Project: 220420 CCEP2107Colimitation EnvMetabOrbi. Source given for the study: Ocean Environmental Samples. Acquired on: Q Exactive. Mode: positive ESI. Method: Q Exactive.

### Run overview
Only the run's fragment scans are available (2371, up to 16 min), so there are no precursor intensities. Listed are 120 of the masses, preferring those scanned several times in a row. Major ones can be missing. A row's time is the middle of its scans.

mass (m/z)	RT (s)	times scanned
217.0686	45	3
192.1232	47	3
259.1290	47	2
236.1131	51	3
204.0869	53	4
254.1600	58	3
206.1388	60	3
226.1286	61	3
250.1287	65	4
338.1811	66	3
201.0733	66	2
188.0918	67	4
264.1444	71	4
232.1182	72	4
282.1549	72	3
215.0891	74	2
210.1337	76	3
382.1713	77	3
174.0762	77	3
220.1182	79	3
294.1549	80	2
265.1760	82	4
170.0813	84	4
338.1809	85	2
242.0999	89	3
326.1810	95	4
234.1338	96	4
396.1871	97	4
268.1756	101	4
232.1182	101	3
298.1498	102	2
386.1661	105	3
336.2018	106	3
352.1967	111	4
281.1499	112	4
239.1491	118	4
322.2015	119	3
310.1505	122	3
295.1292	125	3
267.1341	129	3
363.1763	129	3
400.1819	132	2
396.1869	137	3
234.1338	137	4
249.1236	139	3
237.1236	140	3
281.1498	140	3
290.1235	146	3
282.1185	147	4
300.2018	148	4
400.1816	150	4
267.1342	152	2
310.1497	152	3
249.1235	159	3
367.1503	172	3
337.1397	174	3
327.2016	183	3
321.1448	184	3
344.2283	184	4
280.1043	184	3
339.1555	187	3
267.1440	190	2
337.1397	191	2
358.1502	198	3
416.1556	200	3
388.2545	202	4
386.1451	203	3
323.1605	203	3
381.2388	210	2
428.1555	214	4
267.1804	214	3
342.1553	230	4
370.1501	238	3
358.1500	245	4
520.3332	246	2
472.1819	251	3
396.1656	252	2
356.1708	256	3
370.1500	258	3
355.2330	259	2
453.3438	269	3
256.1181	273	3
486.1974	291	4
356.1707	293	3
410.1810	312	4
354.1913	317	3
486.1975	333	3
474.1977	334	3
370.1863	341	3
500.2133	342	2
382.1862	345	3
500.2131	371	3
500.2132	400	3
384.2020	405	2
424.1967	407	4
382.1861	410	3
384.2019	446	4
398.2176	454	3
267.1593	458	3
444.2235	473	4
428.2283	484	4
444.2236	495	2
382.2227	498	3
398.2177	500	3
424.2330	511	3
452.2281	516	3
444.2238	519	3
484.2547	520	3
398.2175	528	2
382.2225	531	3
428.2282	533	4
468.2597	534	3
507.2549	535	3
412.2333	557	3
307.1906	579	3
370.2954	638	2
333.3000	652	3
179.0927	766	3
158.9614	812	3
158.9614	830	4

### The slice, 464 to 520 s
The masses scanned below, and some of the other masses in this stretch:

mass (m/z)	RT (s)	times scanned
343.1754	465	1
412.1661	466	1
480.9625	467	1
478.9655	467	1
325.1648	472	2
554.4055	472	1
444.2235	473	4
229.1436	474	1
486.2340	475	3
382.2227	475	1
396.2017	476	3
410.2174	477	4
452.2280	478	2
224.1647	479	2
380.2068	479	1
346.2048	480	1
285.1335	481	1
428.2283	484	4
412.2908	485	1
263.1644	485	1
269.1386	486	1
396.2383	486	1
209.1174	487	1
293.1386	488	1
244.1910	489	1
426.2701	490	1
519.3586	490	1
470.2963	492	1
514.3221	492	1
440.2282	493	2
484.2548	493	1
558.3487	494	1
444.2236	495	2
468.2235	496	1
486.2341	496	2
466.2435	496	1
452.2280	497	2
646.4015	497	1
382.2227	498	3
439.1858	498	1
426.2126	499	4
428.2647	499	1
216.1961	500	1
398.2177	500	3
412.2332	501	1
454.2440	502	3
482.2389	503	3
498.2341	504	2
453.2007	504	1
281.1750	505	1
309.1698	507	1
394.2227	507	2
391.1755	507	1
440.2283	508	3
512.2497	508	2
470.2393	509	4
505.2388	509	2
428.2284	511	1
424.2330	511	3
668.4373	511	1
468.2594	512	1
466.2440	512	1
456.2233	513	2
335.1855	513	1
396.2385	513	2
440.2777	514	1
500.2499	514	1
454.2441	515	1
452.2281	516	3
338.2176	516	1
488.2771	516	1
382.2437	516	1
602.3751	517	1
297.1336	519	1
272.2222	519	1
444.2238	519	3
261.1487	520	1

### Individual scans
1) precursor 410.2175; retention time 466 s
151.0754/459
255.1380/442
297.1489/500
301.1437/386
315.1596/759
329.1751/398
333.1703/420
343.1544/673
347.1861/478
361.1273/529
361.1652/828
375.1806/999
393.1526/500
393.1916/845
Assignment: Likely formula C21H28O7 ([M+NH4]+, ion C21H32NO7+).
Annotated peaks: 151.0754: C9H11O2+; 297.1489: C19H21O3+; 301.1437: C18H21O4+; 315.1596: C19H23O4+; 329.1751: C20H25O4+; 333.1703: C19H25O5+ loss of C2H7NO2; 343.1544: C20H23O5+; 347.1861: C20H27O5+ loss of CH5NO2; 361.1652: C20H25O6+; 375.1806: C21H27O6+ loss of H2O + NH3; 393.1916: C21H29O7+ loss of NH3

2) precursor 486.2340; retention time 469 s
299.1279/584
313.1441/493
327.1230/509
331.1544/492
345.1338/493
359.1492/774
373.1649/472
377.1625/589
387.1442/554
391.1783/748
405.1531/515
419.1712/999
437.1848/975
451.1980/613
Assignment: Likely formula C23H32O10 ([M+NH4]+, ion C23H36NO10+).
Annotated peaks: 359.1492: C20H23O6+; 373.1649: C21H25O6+; 387.1442: C21H23O7+; 419.1712: C22H27O8+; 451.1980: C23H31O9+ loss of H2O + NH3

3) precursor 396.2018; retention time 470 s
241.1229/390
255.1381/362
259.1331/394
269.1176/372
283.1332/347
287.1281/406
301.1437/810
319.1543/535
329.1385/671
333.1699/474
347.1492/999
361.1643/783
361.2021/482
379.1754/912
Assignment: Likely formula C20H26O7 ([M+NH4]+, ion C20H30NO7+).
Annotated peaks: 255.1381: C17H19O2+; 259.1331: C16H19O3+; 269.1176: C17H17O3+; 283.1332: C18H19O3+; 287.1281: C17H19O4+; 301.1437: C18H21O4+; 319.1543: C18H23O5+ loss of C2H7NO2; 329.1385: C19H21O5+; 333.1699: C19H25O5+ loss of CH5NO2; 347.1492: C19H23O6+; 361.1643: C20H25O6+ loss of H2O + NH3; 379.1754: C20H27O7+ loss of NH3

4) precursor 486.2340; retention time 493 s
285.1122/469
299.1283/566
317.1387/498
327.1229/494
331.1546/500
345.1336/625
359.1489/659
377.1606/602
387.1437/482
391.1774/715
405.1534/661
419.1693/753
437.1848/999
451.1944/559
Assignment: Likely formula C23H32O10 ([M+NH4]+, ion C23H36NO10+).

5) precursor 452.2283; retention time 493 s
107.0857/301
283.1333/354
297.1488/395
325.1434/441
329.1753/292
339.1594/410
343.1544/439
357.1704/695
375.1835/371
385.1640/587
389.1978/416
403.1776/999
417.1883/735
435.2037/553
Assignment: Likely formula C23H30O8 ([M+NH4]+, ion C23H34NO8+).
Annotated peaks: 107.0857: C8H11+; 325.1434: C20H21O4+; 329.1753: C20H25O4+; 339.1594: C21H23O4+; 343.1544: C20H23O5+; 357.1704: C21H25O5+; 385.1640: C22H25O6+

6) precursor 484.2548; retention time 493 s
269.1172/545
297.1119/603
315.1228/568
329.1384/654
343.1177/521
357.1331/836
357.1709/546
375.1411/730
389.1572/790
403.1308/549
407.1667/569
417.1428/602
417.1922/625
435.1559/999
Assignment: The ion is C24H38NO9+. This scan alone may not settle the call. Some main peaks are unassigned, so the spectrum may be mixed.

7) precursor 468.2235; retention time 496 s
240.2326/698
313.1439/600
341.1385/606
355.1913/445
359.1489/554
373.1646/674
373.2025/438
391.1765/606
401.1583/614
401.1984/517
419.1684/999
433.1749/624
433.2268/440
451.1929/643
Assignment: The ion is C23H34NO9+.
Annotated peaks: 240.2326: C15H30NO+; 341.1385: C20H21O5+; 355.1913: C22H27O4+; 359.1489: C20H23O6+; 373.1646: C21H25O6+; 391.1765: C21H27O7+ loss of C2H7NO2

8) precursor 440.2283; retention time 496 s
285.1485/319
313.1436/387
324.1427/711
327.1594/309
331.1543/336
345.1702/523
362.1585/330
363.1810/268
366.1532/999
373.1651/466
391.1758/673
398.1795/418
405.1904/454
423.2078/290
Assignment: Likely formula C22H30O8 ([M+NH4]+, ion C22H34NO8+).
Annotated peaks: 313.1436: C19H21O4+; 327.1594: C20H23O4+; 331.1543: C19H23O5+; 345.1702: C20H25O5+; 363.1810: C20H27O6+ loss of C2H7NO2; 373.1651: C21H25O6+; 391.1758: C21H27O7+; 405.1904: C22H29O7+ loss of H2O + NH3

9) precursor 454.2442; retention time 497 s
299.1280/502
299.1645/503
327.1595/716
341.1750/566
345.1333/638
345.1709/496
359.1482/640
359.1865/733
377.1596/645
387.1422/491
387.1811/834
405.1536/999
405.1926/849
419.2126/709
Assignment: Likely formula C23H32O8 ([M+NH4]+, ion C23H36NO8+).

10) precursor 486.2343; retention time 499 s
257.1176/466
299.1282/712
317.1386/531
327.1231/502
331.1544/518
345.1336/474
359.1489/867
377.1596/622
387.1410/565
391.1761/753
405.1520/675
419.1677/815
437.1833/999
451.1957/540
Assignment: Likely formula C23H32O10 ([M+NH4]+, ion C23H36NO10+).

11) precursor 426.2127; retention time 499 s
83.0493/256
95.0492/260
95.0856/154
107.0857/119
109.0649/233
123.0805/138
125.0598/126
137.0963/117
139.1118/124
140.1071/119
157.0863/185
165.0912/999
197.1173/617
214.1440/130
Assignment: Likely formula C21H28O8 ([M+NH4]+, ion C21H32NO8+).
Annotated peaks: 83.0493: C5H7O+; 95.0492: C6H7O+; 95.0856: C7H11+; 107.0857: C8H11+; 109.0649: C7H9O+; 123.0805: C8H11O+; 125.0598: C7H9O2+; 137.0963: C9H13O+; 139.1118: C9H15O+; 157.0863: C8H13O3+; 165.0912: C10H13O2+; 197.1173: C11H17O3+; 214.1440: C11H20NO3+

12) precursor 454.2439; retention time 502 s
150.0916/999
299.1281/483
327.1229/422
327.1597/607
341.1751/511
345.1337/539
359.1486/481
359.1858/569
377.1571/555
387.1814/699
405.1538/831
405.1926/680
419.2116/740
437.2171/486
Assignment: The ion is C23H36NO8+.

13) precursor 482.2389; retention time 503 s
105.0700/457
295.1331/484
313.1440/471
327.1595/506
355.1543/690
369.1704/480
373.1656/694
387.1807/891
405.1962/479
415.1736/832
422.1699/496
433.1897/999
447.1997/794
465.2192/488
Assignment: Likely formula C24H32O9 ([M+NH4]+, ion C24H36NO9+).

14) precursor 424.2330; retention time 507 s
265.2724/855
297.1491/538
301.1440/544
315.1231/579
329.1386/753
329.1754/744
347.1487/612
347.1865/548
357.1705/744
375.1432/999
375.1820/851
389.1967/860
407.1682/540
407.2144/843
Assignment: Likely formula C22H30O7 ([M+NH4]+, ion C22H34NO7+).
Annotated peaks: 297.1491: C19H21O3+; 329.1386: C19H21O5+; 329.1754: C20H25O4+; 347.1487: C19H23O6+; 347.1865: C20H27O5+ loss of C2H7NO2; 357.1705: C21H25O5+; 389.1967: C22H29O6+ loss of H2O + NH3

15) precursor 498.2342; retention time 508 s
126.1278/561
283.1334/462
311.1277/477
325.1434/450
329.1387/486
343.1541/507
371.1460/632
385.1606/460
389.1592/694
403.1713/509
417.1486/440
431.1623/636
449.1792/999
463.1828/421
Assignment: Best ion formula, uncertain: C24H36NO10+.
Annotated peaks: 389.1592: C21H25O7+

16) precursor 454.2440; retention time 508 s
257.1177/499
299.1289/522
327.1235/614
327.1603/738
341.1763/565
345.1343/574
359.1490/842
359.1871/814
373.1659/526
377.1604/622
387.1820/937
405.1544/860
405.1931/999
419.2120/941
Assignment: Likely formula C23H32O8 ([M+NH4]+, ion C23H36NO8+).

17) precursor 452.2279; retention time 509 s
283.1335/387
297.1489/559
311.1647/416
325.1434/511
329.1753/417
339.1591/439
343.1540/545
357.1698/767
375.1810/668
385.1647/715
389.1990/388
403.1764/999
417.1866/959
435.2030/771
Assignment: Formula: undetermined. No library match.

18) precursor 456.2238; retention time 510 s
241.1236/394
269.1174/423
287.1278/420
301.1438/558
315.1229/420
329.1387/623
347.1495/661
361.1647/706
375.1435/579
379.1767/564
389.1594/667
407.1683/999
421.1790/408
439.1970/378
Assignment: Likely formula C22H30O9 ([M+NH4]+, ion C22H34NO9+).
Annotated peaks: 329.1387: C19H21O5+; 347.1495: C19H23O6+; 361.1647: C20H25O6+; 375.1435: C20H23O7+; 389.1594: C21H25O7+; 439.1970: C22H31O9+ loss of NH3

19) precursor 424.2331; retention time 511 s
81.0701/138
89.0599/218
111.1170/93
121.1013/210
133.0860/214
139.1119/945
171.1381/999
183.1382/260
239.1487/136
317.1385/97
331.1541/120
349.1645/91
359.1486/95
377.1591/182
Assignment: Likely formula C22H30O7 ([M+NH4]+, ion C22H34NO7+).
Annotated peaks: 81.0701: C6H9+; 89.0599: C4H9O2+; 111.1170: C8H15+; 121.1013: C9H13+; 133.0860: C6H13O3+; 139.1119: C9H15O+; 171.1381: C10H19O2+; 183.1382: C11H19O2+; 239.1487: C10H23O6+; 331.1541: C19H23O5+; 349.1645: C19H25O6+ loss of C3H9NO

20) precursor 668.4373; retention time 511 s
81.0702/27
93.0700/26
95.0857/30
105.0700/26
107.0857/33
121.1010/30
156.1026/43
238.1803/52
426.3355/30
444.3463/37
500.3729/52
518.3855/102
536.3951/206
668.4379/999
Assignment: Best ion formula, uncertain: C36H62NO10+.
Annotated peaks: 81.0702: C6H9+; 93.0700: C7H9+; 95.0857: C7H11+; 105.0700: C8H9+; 107.0857: C8H11+; 121.1010: C9H13+; 156.1026: C8H14NO2+; 238.1803: C14H24NO2+; 500.3729: C31H50NO4+; 518.3855: C31H52NO5+; 536.3951: C31H54NO6+; 668.4379: precursor

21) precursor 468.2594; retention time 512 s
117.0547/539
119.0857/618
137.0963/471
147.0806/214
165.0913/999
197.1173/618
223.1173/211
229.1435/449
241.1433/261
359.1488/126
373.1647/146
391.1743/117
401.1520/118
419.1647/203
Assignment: Best ion formula, uncertain: C24H38NO8+.
Annotated peaks: 117.0547: C5H9O3+; 119.0857: C9H11+; 137.0963: C9H13O+; 147.0806: C10H11O+; 165.0913: C10H13O2+; 197.1173: C11H17O3+; 223.1173: C9H19O6+; 229.1435: C12H21O4+; 241.1433: C13H21O4+; 373.1647: C21H25O6+

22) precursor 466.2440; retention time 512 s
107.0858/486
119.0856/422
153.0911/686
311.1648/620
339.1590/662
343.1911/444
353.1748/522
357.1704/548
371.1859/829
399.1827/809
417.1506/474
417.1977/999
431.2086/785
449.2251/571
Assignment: Likely formula C24H32O8 ([M+NH4]+, ion C24H36NO8+).
Annotated peaks: 107.0858: C8H11+; 119.0856: C9H11+; 153.0911: C9H13O2+; 339.1590: C21H23O4+; 343.1911: C21H27O4+; 353.1748: C22H25O4+; 357.1704: C21H25O5+; 371.1859: C22H27O5+

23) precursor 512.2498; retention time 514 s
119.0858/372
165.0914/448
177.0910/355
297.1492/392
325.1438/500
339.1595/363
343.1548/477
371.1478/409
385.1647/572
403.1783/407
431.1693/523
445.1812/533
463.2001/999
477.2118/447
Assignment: The ion is C25H38NO10+.
Annotated peaks: 119.0858: C9H11+; 165.0914: C10H13O2+; 177.0910: C11H13O2+; 385.1647: C22H25O6+; 431.1693: C23H27O8+; 477.2118: C25H33O9+ loss of H2O + NH3

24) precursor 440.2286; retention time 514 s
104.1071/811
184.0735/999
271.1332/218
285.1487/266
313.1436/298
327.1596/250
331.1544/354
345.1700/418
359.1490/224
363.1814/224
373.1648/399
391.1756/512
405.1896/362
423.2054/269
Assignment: By mass alone: 104.1071 C5H14NO+. Commonly read as 104.1071 (choline), though other structures fit. Formula: undetermined. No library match.

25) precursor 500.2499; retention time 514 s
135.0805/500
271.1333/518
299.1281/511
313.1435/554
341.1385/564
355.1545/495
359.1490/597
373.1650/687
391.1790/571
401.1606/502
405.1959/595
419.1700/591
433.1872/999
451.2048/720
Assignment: Best ion formula, uncertain: C24H38NO10+.
Annotated peaks: 135.0805: C9H11O+; 271.1333: C17H19O3+; 355.1545: C21H23O5+; 373.1650: C21H25O6+; 401.1606: C22H25O7+; 419.1700: C22H27O8+; 433.1872: C23H29O8+

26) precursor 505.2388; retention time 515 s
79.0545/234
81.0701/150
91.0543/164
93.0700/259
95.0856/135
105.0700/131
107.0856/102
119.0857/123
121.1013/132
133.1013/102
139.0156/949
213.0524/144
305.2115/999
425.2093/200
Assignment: By mass alone: 133.1013 C10H13+, 121.1013 C9H13+, 119.0857 C9H11+, 107.0856 C8H11+, 105.0700 C8H9+, 95.0856 C7H11+, 93.0700 C7H9+, 91.0543 C7H7+, 81.0701 C6H9+, 79.0545 C6H7+. Commonly read as 91.0543 (benzyl or tropylium), though other structures fit. Formula: undetermined. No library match.

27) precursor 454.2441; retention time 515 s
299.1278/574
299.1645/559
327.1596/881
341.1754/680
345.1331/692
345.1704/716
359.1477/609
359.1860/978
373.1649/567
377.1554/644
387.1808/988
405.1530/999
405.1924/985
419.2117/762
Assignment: The ion is C23H36NO8+.

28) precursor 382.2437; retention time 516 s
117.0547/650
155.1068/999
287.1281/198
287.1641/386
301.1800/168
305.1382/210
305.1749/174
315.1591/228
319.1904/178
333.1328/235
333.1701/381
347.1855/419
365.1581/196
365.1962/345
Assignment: Best ion formula, uncertain: C17H36NO8+. This scan alone may not settle the call. Some main peaks are unassigned, so the spectrum may be mixed.

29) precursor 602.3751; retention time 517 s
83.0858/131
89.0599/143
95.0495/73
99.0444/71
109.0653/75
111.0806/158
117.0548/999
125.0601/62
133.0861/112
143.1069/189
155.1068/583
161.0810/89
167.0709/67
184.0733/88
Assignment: Likely formula C27H52O13 ([M+NH4]+, ion C27H56NO13+).
Annotated peaks: 83.0858: C6H11+; 89.0599: C4H9O2+; 95.0495: C6H7O+; 99.0444: C5H7O2+; 109.0653: C7H9O+; 111.0806: C7H11O+; 117.0548: C5H9O3+; 125.0601: C7H9O2+; 133.0861: C6H13O3+; 143.1069: C8H15O2+; 155.1068: C9H15O2+; 161.0810: C7H13O4+; 167.0709: C9H11O3+

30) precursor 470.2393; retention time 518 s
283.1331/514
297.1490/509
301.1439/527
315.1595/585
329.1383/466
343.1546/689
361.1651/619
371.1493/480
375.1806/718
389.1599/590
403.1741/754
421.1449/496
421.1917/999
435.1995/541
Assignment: Likely formula C23H32O9 ([M+NH4]+, ion C23H36NO9+).

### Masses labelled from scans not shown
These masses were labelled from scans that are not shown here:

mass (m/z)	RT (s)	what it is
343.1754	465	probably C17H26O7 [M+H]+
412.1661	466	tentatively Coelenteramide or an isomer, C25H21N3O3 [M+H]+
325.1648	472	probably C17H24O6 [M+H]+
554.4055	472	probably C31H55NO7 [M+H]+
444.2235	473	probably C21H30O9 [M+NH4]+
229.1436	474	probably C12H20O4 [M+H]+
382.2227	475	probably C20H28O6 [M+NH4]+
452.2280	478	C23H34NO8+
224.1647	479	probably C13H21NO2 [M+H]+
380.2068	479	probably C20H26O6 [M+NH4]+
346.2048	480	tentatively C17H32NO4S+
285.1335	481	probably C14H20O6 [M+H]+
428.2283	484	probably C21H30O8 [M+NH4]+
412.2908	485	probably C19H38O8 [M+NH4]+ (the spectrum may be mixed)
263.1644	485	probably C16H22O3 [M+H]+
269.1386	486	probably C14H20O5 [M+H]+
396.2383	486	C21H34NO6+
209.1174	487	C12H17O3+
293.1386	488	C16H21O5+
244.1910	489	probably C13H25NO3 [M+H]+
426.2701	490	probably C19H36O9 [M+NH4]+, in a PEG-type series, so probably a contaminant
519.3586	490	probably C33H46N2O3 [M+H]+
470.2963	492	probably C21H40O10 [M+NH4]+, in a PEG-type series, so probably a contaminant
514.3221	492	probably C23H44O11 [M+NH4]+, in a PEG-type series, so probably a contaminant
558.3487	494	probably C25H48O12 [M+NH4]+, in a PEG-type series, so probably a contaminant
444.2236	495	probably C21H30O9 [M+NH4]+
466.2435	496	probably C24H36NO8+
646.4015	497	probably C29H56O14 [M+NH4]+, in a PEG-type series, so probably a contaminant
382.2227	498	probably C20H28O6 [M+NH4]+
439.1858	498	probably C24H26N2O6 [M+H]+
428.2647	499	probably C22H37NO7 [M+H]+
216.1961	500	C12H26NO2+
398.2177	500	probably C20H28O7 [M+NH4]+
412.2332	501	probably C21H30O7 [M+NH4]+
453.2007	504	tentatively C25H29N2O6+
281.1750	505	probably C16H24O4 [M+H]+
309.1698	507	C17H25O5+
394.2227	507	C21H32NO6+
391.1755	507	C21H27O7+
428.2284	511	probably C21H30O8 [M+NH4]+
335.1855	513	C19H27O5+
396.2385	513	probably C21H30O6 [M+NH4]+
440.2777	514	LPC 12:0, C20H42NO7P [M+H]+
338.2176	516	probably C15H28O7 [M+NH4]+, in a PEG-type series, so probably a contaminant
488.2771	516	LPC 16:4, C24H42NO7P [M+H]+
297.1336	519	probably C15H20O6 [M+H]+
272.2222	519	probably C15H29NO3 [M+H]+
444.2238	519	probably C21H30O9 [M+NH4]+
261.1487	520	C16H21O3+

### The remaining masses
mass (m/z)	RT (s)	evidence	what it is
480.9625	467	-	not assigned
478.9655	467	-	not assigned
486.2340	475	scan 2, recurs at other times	probably C23H32O10 [M+NH4]+ (perhaps background, or a peak's tail)
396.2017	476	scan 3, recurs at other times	probably C20H26O7 [M+NH4]+ (perhaps background, or a peak's tail)
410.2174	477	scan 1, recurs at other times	probably C21H28O7 [M+NH4]+ (perhaps background, or a peak's tail)
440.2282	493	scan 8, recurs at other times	probably C22H30O8 [M+NH4]+ (perhaps background, or a peak's tail)
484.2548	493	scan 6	probably C24H38NO9+ (the spectrum may be mixed)
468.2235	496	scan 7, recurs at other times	C23H34NO9+ (perhaps background, or a peak's tail)
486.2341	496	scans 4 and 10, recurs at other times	probably C23H32O10 [M+NH4]+ (perhaps background, or a peak's tail)
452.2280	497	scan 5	probably C23H30O8 [M+NH4]+
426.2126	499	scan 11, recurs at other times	probably C21H28O8 [M+NH4]+ (perhaps background, or a peak's tail)
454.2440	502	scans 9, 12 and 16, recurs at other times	probably C23H32O8 [M+NH4]+ (perhaps background, or a peak's tail)
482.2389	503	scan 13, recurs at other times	probably C24H32O9 [M+NH4]+ (perhaps background, or a peak's tail)
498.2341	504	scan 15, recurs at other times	tentatively C24H36NO10+ (perhaps background, or a peak's tail)
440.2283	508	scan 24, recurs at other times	not assigned (perhaps background, or a peak's tail)
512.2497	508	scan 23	C25H38NO10+
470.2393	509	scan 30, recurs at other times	probably C23H32O9 [M+NH4]+ (perhaps background, or a peak's tail)
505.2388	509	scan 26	not assigned
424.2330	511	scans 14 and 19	probably C22H30O7 [M+NH4]+
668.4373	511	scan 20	tentatively C36H62NO10+
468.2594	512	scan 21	tentatively C24H38NO8+
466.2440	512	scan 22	probably C24H32O8 [M+NH4]+
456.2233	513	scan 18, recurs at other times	probably C22H30O9 [M+NH4]+ (perhaps background, or a peak's tail)
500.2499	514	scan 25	tentatively C24H38NO10+
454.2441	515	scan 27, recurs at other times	probably C23H36NO8+ (perhaps background, or a peak's tail)
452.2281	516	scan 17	not assigned
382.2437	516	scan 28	tentatively C17H36NO8+ (the spectrum may be mixed), in a PEG-type series, so probably a contaminant
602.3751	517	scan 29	probably C27H52O13 [M+NH4]+, in a PEG-type series, so probably a contaminant